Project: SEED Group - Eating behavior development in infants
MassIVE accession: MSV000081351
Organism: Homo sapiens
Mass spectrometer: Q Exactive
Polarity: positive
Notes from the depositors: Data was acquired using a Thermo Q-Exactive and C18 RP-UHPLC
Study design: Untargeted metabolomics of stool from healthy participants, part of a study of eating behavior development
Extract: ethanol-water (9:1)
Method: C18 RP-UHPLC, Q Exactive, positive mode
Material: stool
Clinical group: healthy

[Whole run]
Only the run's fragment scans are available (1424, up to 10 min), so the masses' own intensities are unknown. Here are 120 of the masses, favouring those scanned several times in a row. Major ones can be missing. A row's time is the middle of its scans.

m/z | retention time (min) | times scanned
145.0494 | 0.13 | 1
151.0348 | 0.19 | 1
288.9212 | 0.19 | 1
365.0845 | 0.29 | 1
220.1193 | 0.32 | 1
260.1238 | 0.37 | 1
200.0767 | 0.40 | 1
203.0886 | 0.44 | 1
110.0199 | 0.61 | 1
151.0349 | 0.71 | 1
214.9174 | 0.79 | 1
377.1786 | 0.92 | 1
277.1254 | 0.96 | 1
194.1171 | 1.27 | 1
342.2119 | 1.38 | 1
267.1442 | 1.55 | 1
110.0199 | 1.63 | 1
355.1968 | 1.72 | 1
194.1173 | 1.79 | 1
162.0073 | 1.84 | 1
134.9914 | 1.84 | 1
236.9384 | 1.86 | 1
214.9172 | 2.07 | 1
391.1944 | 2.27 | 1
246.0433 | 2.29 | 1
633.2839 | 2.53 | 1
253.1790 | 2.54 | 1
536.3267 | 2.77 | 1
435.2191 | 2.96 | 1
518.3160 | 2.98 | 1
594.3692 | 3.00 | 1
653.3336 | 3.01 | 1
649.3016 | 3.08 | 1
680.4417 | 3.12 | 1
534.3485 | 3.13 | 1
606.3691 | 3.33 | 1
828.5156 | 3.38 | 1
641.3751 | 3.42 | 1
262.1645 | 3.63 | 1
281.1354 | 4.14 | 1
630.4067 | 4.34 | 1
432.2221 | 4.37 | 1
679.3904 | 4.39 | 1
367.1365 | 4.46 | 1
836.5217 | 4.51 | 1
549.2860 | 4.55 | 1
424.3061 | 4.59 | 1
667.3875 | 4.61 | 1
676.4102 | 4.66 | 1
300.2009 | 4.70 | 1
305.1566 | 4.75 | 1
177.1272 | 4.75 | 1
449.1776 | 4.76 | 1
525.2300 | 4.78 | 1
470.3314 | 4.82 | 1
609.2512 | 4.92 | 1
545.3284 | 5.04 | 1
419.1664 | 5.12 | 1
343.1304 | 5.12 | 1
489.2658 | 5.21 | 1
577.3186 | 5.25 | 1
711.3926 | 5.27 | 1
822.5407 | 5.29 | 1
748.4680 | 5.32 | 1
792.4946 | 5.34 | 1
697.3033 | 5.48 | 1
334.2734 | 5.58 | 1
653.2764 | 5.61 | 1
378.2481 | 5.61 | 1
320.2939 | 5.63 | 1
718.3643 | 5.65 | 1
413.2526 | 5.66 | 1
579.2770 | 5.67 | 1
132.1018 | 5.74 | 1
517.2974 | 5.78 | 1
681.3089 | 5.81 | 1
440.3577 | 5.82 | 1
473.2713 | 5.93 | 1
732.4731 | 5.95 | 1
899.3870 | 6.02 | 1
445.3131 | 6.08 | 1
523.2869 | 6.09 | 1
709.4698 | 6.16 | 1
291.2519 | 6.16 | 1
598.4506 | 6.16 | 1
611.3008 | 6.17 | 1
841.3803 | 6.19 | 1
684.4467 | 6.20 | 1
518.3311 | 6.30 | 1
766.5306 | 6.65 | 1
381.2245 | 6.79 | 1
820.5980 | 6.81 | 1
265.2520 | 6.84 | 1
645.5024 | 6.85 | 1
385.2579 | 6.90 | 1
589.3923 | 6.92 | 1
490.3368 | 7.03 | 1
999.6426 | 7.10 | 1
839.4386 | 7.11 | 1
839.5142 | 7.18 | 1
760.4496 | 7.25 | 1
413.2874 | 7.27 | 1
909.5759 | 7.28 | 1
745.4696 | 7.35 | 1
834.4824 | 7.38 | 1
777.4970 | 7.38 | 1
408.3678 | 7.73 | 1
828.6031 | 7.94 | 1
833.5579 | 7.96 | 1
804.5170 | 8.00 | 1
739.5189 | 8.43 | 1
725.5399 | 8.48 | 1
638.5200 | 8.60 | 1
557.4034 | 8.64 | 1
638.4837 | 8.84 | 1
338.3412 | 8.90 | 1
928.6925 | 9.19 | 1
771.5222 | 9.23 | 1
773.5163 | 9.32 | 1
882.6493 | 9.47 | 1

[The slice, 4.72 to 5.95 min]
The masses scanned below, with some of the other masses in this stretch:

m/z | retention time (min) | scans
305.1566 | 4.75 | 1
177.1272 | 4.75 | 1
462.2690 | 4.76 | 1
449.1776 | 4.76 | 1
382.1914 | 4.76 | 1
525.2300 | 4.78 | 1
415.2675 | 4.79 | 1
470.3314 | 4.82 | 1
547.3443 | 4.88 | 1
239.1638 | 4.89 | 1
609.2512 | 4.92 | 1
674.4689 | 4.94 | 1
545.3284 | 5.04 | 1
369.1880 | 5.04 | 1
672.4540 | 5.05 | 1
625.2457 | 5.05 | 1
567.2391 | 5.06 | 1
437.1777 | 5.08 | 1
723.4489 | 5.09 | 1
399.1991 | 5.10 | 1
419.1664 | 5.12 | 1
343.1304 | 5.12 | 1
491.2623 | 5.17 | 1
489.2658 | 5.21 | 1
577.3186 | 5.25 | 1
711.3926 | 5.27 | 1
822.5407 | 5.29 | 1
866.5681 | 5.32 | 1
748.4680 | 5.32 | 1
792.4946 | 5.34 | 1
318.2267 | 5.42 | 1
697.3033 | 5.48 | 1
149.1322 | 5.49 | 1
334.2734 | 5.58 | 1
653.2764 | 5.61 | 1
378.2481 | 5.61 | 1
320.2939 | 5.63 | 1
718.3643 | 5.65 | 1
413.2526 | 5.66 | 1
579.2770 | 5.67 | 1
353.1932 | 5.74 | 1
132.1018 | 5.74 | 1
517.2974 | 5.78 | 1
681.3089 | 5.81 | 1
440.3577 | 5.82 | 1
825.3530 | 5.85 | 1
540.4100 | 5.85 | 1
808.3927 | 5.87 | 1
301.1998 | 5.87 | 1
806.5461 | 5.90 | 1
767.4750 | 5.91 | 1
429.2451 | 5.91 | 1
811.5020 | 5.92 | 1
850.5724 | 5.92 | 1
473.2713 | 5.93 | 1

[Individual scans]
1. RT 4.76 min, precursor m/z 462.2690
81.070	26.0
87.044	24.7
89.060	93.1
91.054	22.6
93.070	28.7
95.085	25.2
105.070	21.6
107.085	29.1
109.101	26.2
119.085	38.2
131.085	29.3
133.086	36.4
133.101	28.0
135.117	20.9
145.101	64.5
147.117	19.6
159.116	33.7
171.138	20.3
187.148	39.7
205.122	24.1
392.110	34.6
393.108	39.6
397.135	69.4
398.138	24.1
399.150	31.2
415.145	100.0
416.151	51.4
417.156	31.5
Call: By mass alone: 159.116 C12H15+, 147.117 C11H15+, 145.101 C11H13+, 135.117 C10H15+, 131.085 C10H11+, 119.085 C9H11+, 109.101 C8H13+, 107.085 C8H11+, 105.070 C8H9+, 95.085 C7H11+, 93.070 C7H9+, 91.054 C7H7+, 89.060 C4H9O2+, 87.044 C4H7O2+, 81.070 C6H9+. Possible markers: 91.054 (benzyl or tropylium), 89.060 (polyethylene glycol unit).

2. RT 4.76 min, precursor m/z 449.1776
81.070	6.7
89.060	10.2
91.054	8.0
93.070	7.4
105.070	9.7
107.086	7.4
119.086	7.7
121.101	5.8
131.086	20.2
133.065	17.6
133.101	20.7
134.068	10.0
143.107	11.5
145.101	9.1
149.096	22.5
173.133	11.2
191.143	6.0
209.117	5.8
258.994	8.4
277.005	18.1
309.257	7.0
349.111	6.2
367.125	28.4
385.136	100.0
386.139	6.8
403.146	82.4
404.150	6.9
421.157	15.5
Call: By mass alone: 173.133 C13H17+, 149.096 C10H13O+, 145.101 C11H13+, 143.107 C8H15O2+, 131.086 C10H11+, 121.101 C9H13+, 119.086 C9H11+, 107.086 C8H11+, 105.070 C8H9+, 93.070 C7H9+, 91.054 C7H7+, 89.060 C4H9O2+, 81.070 C6H9+. Candidate ion formulas, none certain: C18H29N2O11+ 0.11.

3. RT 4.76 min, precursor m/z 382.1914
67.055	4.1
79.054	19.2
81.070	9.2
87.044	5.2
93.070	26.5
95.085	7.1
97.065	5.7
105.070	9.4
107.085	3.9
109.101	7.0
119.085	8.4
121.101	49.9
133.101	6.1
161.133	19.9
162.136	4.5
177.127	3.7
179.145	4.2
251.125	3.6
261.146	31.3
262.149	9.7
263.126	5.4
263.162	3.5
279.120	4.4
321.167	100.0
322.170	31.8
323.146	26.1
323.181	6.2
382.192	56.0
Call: Ion C18H30NaO7+, likely [M+Na]+ of C18H30O7; structure open. What was isolated is the M+1 isotope of that ion. Estimated probability 0.93.

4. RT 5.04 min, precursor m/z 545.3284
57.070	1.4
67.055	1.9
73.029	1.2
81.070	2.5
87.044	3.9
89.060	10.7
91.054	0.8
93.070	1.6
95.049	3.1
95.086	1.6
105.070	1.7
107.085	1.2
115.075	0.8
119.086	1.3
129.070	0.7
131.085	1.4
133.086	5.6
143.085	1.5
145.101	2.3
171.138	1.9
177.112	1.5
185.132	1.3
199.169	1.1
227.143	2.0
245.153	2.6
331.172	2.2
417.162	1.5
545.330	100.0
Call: By mass alone: 145.101 C11H13+, 143.085 C11H11+, 131.085 C10H11+, 129.070 C10H9+, 119.086 C9H11+, 107.085 C8H11+, 105.070 C8H9+, 95.086 C7H11+, 95.049 C6H7O+, 93.070 C7H9+, 91.054 C7H7+, 89.060 C4H9O2+, 87.044 C4H7O2+, 81.070 C6H9+, 73.029 C3H5O2+, 67.055 C5H7+, 57.070 C4H9+. Possible markers: 89.060 (polyethylene glycol unit). Candidate ion formulas, none certain: C26H50NaO10+ 0.10.

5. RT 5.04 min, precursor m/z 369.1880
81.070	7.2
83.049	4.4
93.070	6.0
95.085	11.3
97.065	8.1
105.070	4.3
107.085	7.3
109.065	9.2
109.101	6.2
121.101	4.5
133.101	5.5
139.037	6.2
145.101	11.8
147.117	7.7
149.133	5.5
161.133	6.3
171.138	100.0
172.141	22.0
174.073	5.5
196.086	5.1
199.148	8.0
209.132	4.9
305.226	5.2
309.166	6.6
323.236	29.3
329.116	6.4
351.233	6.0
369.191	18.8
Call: Ion C17H30NaO7+, likely [M+Na]+ of C17H30O7; structure open. A better scan would help confirm this. Estimated probability 0.71.
Fragment ions:
  81.070: C6H9+
  83.049: C5H7O+
  93.070: C7H9+
  95.085: C7H11+
  97.065: C6H9O+
  105.070: C8H9+
  107.085: C8H11+
  109.065: C7H9O+
  109.101: C8H13+
  121.101: C9H13+
  139.037: C5H8NaO3+
  145.101: C11H13+
  147.117: C11H15+
  149.133: C11H17+
  161.133: C12H17+
  171.138: C10H19O2+
  199.148: C15H19+
  209.132: C16H17+
  309.166: C15H26NaO5+
  369.191: precursor

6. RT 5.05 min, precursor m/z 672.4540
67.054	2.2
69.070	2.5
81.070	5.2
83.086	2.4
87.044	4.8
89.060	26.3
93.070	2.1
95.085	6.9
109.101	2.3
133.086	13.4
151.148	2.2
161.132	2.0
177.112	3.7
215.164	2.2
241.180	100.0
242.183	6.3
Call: Ion C32H66NO13+, likely [M+NH4]+ of C32H62O13; structure open. Estimated probability 0.86.
Fragment ions:
  81.070: C6H9+
  87.044: C4H7O2+
  89.060: C4H9O2+
  95.085: C7H11+
  241.180: C14H25O3+

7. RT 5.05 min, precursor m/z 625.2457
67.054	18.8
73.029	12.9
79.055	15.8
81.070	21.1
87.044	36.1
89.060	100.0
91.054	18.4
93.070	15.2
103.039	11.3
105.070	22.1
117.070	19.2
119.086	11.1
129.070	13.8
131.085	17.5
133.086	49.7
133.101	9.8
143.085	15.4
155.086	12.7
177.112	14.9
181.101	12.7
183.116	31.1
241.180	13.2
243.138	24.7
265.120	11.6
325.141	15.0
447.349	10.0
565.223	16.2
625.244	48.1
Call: Precursor loses C2H4O2 to 565.223. By mass alone: 155.086 C12H11+, 143.085 C11H11+, 131.085 C10H11+, 129.070 C10H9+, 119.086 C9H11+, 117.070 C9H9+, 105.070 C8H9+, 103.039 C4H7O3+, 93.070 C7H9+, 91.054 C7H7+, 89.060 C4H9O2+, 87.044 C4H7O2+, 81.070 C6H9+, 79.055 C6H7+, 73.029 C3H5O2+, 67.054 C5H7+. Possible markers: 91.054 (benzyl or tropylium), 89.060 (polyethylene glycol unit). Candidate ion formulas, none certain: C25H41N2O16+ 0.32; C23H46O17P+ 0.19; C28H42NaO14+ 0.08.

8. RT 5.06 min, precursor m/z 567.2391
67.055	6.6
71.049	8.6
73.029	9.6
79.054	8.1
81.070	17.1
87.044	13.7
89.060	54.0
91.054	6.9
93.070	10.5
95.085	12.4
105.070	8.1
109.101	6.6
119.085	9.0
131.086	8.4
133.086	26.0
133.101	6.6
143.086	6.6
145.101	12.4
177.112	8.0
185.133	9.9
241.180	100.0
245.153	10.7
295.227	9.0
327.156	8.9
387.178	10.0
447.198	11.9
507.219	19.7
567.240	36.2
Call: Tentative composition C26H40NaO12+. Estimated probability 0.59.
Fragment ions:
  67.055: C5H7+
  71.049: C4H7O+
  73.029: C3H5O2+
  79.054: C6H7+
  81.070: C6H9+
  87.044: C4H7O2+
  89.060: C4H9O2+
  91.054: C7H7+
  93.070: C7H9+
  95.085: C7H11+
  105.070: C8H9+
  109.101: C8H13+
  119.085: C9H11+
  131.086: C10H11+
  143.086: C11H11+
  145.101: C11H13+
  177.112: C8H17O4+
  185.133: C14H17+
  241.180: C14H25O3+
  245.153: C16H21O2+
  295.227: C18H31O3+
  327.156: C18H24NaO4+
  387.178: C20H28NaO6+
  447.198: C22H32NaO8+
  507.219: C24H36NaO10+
  567.240: precursor

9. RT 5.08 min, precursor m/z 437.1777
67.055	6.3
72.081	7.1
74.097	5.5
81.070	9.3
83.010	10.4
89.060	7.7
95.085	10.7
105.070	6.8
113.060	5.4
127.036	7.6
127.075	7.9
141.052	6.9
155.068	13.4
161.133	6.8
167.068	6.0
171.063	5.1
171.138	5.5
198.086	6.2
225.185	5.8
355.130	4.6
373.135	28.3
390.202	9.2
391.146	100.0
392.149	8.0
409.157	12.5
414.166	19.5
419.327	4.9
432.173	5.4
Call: By mass alone: 161.133 C12H17+, 127.075 C7H11O2+, 113.060 C6H9O2+, 105.070 C8H9+, 95.085 C7H11+, 89.060 C4H9O2+, 81.070 C6H9+, 74.097 C4H12N+, 72.081 C4H10N+, 67.055 C5H7+.

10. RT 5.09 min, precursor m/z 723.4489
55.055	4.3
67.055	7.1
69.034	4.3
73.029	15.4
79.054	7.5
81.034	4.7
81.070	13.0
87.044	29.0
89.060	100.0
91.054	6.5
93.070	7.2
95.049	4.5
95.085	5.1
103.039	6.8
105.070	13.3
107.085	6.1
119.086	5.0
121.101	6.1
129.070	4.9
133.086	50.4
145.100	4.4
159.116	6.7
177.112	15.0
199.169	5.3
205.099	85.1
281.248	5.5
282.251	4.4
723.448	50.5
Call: By mass alone: 159.116 C12H15+, 121.101 C9H13+, 107.085 C8H11+, 105.070 C8H9+, 103.039 C4H7O3+, 95.085 C7H11+, 93.070 C7H9+, 91.054 C7H7+, 89.060 C4H9O2+, 87.044 C4H7O2+, 81.070 C6H9+, 79.054 C6H7+, 73.029 C3H5O2+, 67.055 C5H7+. Possible markers: 89.060 (polyethylene glycol unit).

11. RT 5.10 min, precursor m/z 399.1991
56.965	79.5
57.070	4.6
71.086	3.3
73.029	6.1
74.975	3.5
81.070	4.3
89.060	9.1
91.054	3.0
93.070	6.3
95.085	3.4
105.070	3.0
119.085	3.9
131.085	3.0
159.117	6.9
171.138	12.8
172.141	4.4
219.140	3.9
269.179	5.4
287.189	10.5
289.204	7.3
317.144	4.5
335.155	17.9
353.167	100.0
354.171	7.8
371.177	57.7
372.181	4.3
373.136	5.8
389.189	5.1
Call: By mass alone: 159.117 C12H15+, 93.070 C7H9+, 89.060 C4H9O2+, 73.029 C3H5O2+.

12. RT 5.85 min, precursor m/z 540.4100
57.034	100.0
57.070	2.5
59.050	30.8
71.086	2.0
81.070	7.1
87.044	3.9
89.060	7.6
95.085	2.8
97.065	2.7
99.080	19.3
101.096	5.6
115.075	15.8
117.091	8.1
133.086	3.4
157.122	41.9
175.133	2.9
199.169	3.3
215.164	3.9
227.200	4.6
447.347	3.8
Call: Ion C27H58NO9+, likely [M+NH4]+ of C27H54O9; structure open. Estimated probability 0.88.
Fragment ions:
  57.034: C3H5O+
  59.050: C3H7O+
  81.070: C6H9+
  89.060: C4H9O2+
  99.080: C6H11O+
  101.096: C6H13O+
  115.075: C6H11O2+
  117.091: C6H13O2+
  157.122: C9H17O2+
  227.200: C14H27O2+
Possible structures for C27H54O9 [M+NH4]+ (probability):
  C=CCOCC(C)OCC(C)OCC(C)OCC(C)OCC(C)OCC(C)OCC(C)OCC(C)O (in silico) 19%
  C=CCOC(C)COC(C)COC(C)COC(C)COC(C)COC(C)COC(C)COC(C)CO (in silico) 3%
  other 78%

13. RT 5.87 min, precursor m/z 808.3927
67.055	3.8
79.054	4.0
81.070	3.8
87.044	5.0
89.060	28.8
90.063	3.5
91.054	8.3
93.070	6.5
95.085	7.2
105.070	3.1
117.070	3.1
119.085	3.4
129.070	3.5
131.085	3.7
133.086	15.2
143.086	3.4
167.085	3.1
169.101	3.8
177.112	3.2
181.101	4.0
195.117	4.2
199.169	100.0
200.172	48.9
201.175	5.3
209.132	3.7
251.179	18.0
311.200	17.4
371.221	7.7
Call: By mass alone: 95.085 C7H11+, 93.070 C7H9+, 91.054 C7H7+, 89.060 C4H9O2+, 87.044 C4H7O2+. Possible markers: 89.060 (polyethylene glycol unit).

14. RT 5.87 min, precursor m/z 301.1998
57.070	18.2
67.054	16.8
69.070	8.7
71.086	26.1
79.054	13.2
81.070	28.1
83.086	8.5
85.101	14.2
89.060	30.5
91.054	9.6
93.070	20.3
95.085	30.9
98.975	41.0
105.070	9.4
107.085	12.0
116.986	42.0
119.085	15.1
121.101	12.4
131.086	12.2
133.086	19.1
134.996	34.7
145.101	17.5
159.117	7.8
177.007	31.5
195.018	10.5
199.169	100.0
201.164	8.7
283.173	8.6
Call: Tentative composition C14H30NaO5+. Another ion of the same compound would help confirm this. Estimated probability 0.78.
Fragment ions:
  57.070: C4H9+
  67.054: C5H7+
  69.070: C5H9+
  71.086: C5H11+
  79.054: C6H7+
  81.070: C6H9+
  83.086: C6H11+
  85.101: C6H13+
  89.060: C4H9O2+
  91.054: C7H7+
  93.070: C7H9+
  95.085: C7H11+
  105.070: C8H9+
  107.085: C8H11+
  119.085: C9H11+
  121.101: C9H13+
  131.086: C10H11+
  145.101: C11H13+
  159.117: C12H15+
  199.169: C12H23O2+

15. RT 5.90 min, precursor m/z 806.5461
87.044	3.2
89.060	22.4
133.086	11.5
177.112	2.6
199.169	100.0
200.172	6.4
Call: Likely CCCCCCCCCC(=O)OCCOCCOCCOCCOCCOCCOCCOCCOCCOCCOCCOCCOCCOCCO (C38H76O16, [M+NH4]+). Estimated probability 0.73.
Fragment ions:
  89.060: C4H9O2+
  199.169: C12H23O2+
Possible structures for C38H76O16 [M+NH4]+ (probability):
  CCCCCCCCCC(=O)OCCOCCOCCOCCOCCOCCOCCOCCOCCOCCOCCOCCOCCOCCO 73%
  other 27%

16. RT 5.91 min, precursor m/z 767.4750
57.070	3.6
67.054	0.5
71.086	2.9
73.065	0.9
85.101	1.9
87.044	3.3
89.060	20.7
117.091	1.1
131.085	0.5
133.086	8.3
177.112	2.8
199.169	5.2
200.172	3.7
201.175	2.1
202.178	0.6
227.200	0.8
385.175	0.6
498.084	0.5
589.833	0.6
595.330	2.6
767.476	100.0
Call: [M+Na]+ of C36H72O15; best candidate, uncertain: CCCCCCCCCC(=O)OCCOCCOCCOCCOCCOCCOCCOCCOCCOCCOCCOCCOCCO. Estimated probability 0.53.
Fragment ions:
  57.070: C4H9+
  71.086: C5H11+
  73.065: C4H9O+
  85.101: C6H13+
  87.044: C4H7O2+
  89.060: C4H9O2+
  117.091: C6H13O2+
  177.112: C8H17O4+
  199.169: C12H23O2+
  595.330: C26H52NaO13+
  767.476: precursor
Possible structures for C36H72O15 [M+Na]+ (probability):
  CCCCCCCCCC(=O)OCCOCCOCCOCCOCCOCCOCCOCCOCCOCCOCCOCCOCCO 53%
  other 47%

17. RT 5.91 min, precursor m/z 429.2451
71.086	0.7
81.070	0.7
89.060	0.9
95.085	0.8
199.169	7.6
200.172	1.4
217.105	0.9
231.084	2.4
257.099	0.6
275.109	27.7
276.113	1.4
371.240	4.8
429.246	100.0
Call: Likely CCCCCCCCCC(=O)OCCOCCOCCOCCOCC(=O)O (C20H38O8, [M+Na]+). Estimated probability 0.73. Likely class: Carboxylic acids and derivatives.
Fragment ions:
  199.169: C12H23O2+
  231.084: C8H16NaO6+
  275.109: C10H20NaO7+
  371.240: C18H36NaO6+
  429.246: precursor
Possible structures for C20H38O8 [M+Na]+ (probability):
  CCCCCCCCCC(=O)OCCOCCOCCOCCOCC(=O)O 73%
  other 27%

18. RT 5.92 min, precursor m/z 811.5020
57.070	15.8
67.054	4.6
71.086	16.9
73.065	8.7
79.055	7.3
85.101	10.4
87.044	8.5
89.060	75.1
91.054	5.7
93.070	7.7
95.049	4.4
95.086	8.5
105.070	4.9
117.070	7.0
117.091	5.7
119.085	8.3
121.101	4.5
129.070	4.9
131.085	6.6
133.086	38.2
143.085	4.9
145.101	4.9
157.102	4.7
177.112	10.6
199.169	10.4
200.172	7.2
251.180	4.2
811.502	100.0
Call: Appears at about the same time as scan 15, and the two masses fit one molecule, C38H76O16, as [M+NH4]+ there and [M+Na]+ here. [M+Na]+ of C38H76O16; best candidate, uncertain: CCCCCCCCCC(=O)OCCOCCOCCOCCOCCOCCOCCOCCOCCOCCOCCOCCOCCOCCO. Another ion of the same compound would help confirm this. Estimated probability 0.68.
Fragment ions:
  57.070: C4H9+
  67.054: C5H7+
  71.086: C5H11+
  73.065: C4H9O+
  79.055: C6H7+
  85.101: C6H13+
  87.044: C4H7O2+
  89.060: C4H9O2+
  91.054: C7H7+
  93.070: C7H9+
  95.049: C6H7O+
  95.086: C7H11+
  105.070: C8H9+
  117.070: C9H9+
  117.091: C6H13O2+
  119.085: C9H11+
  121.101: C9H13+
  129.070: C10H9+
  131.085: C10H11+
  143.085: C11H11+
  145.101: C11H13+
  157.102: C12H13+
  177.112: C8H17O4+
  199.169: C12H23O2+
  251.180: C19H23+
  811.502: precursor

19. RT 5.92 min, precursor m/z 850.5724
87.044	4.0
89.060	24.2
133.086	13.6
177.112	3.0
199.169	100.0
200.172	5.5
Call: [M+NH4]+ of C40H80O17; best candidate, uncertain: CCCCCCCCCC(=O)OCCOCCOCCOCCOCCOCCOCCOCCOCCOCCOCCOCCOCCOCCOCCO. Estimated probability 0.68.
Fragment ions:
  87.044: C4H7O2+
  89.060: C4H9O2+
  199.169: C12H23O2+
Possible structures for C40H80O17 [M+NH4]+ (probability):
  CCCCCCCCCC(=O)OCCOCCOCCOCCOCCOCCOCCOCCOCCOCCOCCOCCOCCOCCOCCO 68%
  other 32%

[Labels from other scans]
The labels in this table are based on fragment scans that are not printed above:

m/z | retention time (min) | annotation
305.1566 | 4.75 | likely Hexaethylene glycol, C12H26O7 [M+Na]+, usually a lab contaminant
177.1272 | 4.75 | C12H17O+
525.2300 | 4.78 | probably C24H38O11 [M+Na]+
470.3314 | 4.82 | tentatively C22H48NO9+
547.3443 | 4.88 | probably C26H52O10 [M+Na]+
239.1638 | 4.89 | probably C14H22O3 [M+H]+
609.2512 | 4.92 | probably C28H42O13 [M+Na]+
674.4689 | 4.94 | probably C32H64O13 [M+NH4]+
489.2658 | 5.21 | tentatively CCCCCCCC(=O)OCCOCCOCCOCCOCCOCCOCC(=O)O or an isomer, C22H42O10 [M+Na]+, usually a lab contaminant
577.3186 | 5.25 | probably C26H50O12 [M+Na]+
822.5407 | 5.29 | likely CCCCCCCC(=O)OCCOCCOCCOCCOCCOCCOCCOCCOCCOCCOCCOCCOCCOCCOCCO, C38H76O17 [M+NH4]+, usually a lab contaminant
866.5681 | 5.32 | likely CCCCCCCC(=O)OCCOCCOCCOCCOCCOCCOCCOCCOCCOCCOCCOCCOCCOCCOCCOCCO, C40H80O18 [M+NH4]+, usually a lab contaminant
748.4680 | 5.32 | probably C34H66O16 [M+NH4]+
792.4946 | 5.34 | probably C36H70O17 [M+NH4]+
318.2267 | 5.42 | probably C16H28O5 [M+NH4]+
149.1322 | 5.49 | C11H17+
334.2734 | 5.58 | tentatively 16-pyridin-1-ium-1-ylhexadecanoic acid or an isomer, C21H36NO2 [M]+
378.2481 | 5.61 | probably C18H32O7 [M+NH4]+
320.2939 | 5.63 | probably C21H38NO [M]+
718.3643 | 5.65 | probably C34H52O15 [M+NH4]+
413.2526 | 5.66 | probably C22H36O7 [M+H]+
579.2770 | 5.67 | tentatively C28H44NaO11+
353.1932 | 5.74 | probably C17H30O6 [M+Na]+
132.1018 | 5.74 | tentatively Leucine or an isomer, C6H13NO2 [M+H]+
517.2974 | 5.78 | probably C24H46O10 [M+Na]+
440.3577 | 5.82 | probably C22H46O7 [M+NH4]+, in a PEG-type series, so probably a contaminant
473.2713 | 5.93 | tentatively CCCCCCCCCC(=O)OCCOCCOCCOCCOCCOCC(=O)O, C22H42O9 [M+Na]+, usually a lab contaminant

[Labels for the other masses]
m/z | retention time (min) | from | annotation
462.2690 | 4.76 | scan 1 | unknown
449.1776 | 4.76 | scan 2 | unknown
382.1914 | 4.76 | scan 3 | perhaps an isotope peak of C18H30NaO7+
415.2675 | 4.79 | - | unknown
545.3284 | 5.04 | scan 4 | unknown
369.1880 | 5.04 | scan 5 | probably C17H30O7 [M+Na]+
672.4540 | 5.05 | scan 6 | probably C32H62O13 [M+NH4]+
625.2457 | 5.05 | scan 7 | unknown
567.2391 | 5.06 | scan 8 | tentatively C26H40NaO12+
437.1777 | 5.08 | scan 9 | unknown
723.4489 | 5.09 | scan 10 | unknown
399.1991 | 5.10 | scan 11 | unknown
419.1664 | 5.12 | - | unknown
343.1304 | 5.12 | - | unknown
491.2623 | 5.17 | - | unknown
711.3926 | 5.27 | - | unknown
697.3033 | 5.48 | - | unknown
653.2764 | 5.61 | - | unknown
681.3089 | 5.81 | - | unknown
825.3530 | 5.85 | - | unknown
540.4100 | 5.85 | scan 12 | probably C27H54O9 [M+NH4]+
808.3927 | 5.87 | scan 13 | unknown
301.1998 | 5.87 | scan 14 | tentatively C14H30NaO5+
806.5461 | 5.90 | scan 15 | likely CCCCCCCCCC(=O)OCCOCCOCCOCCOCCOCCOCCOCCOCCOCCOCCOCCOCCOCCO, C38H76O16 [M+NH4]+, usually a lab contaminant
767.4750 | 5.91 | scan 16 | tentatively CCCCCCCCCC(=O)OCCOCCOCCOCCOCCOCCOCCOCCOCCOCCOCCOCCOCCO, C36H72O15 [M+Na]+, usually a lab contaminant
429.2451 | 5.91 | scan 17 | likely CCCCCCCCCC(=O)OCCOCCOCCOCCOCC(=O)O, C20H38O8 [M+Na]+, usually a lab contaminant
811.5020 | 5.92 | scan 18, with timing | probably [M+Na]+ of the molecule that gives 806.5461 (C38H76O16), usually a lab contaminant
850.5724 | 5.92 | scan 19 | tentatively CCCCCCCCCC(=O)OCCOCCOCCOCCOCCOCCOCCOCCOCCOCCOCCOCCOCCOCCOCCO, C40H80O17 [M+NH4]+, usually a lab contaminant

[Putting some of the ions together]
- At 5.90 min, 2 masses probably come from one molecule, likely CCCCCCCCCC(=O)OCCOCCOCCOCCOCCOCCOCCOCCOCCOCCOCCOCCOCCOCCO (C38H76O16), usually a lab contaminant: 806.5461 [M+NH4]+ and 811.5020 [M+Na]+.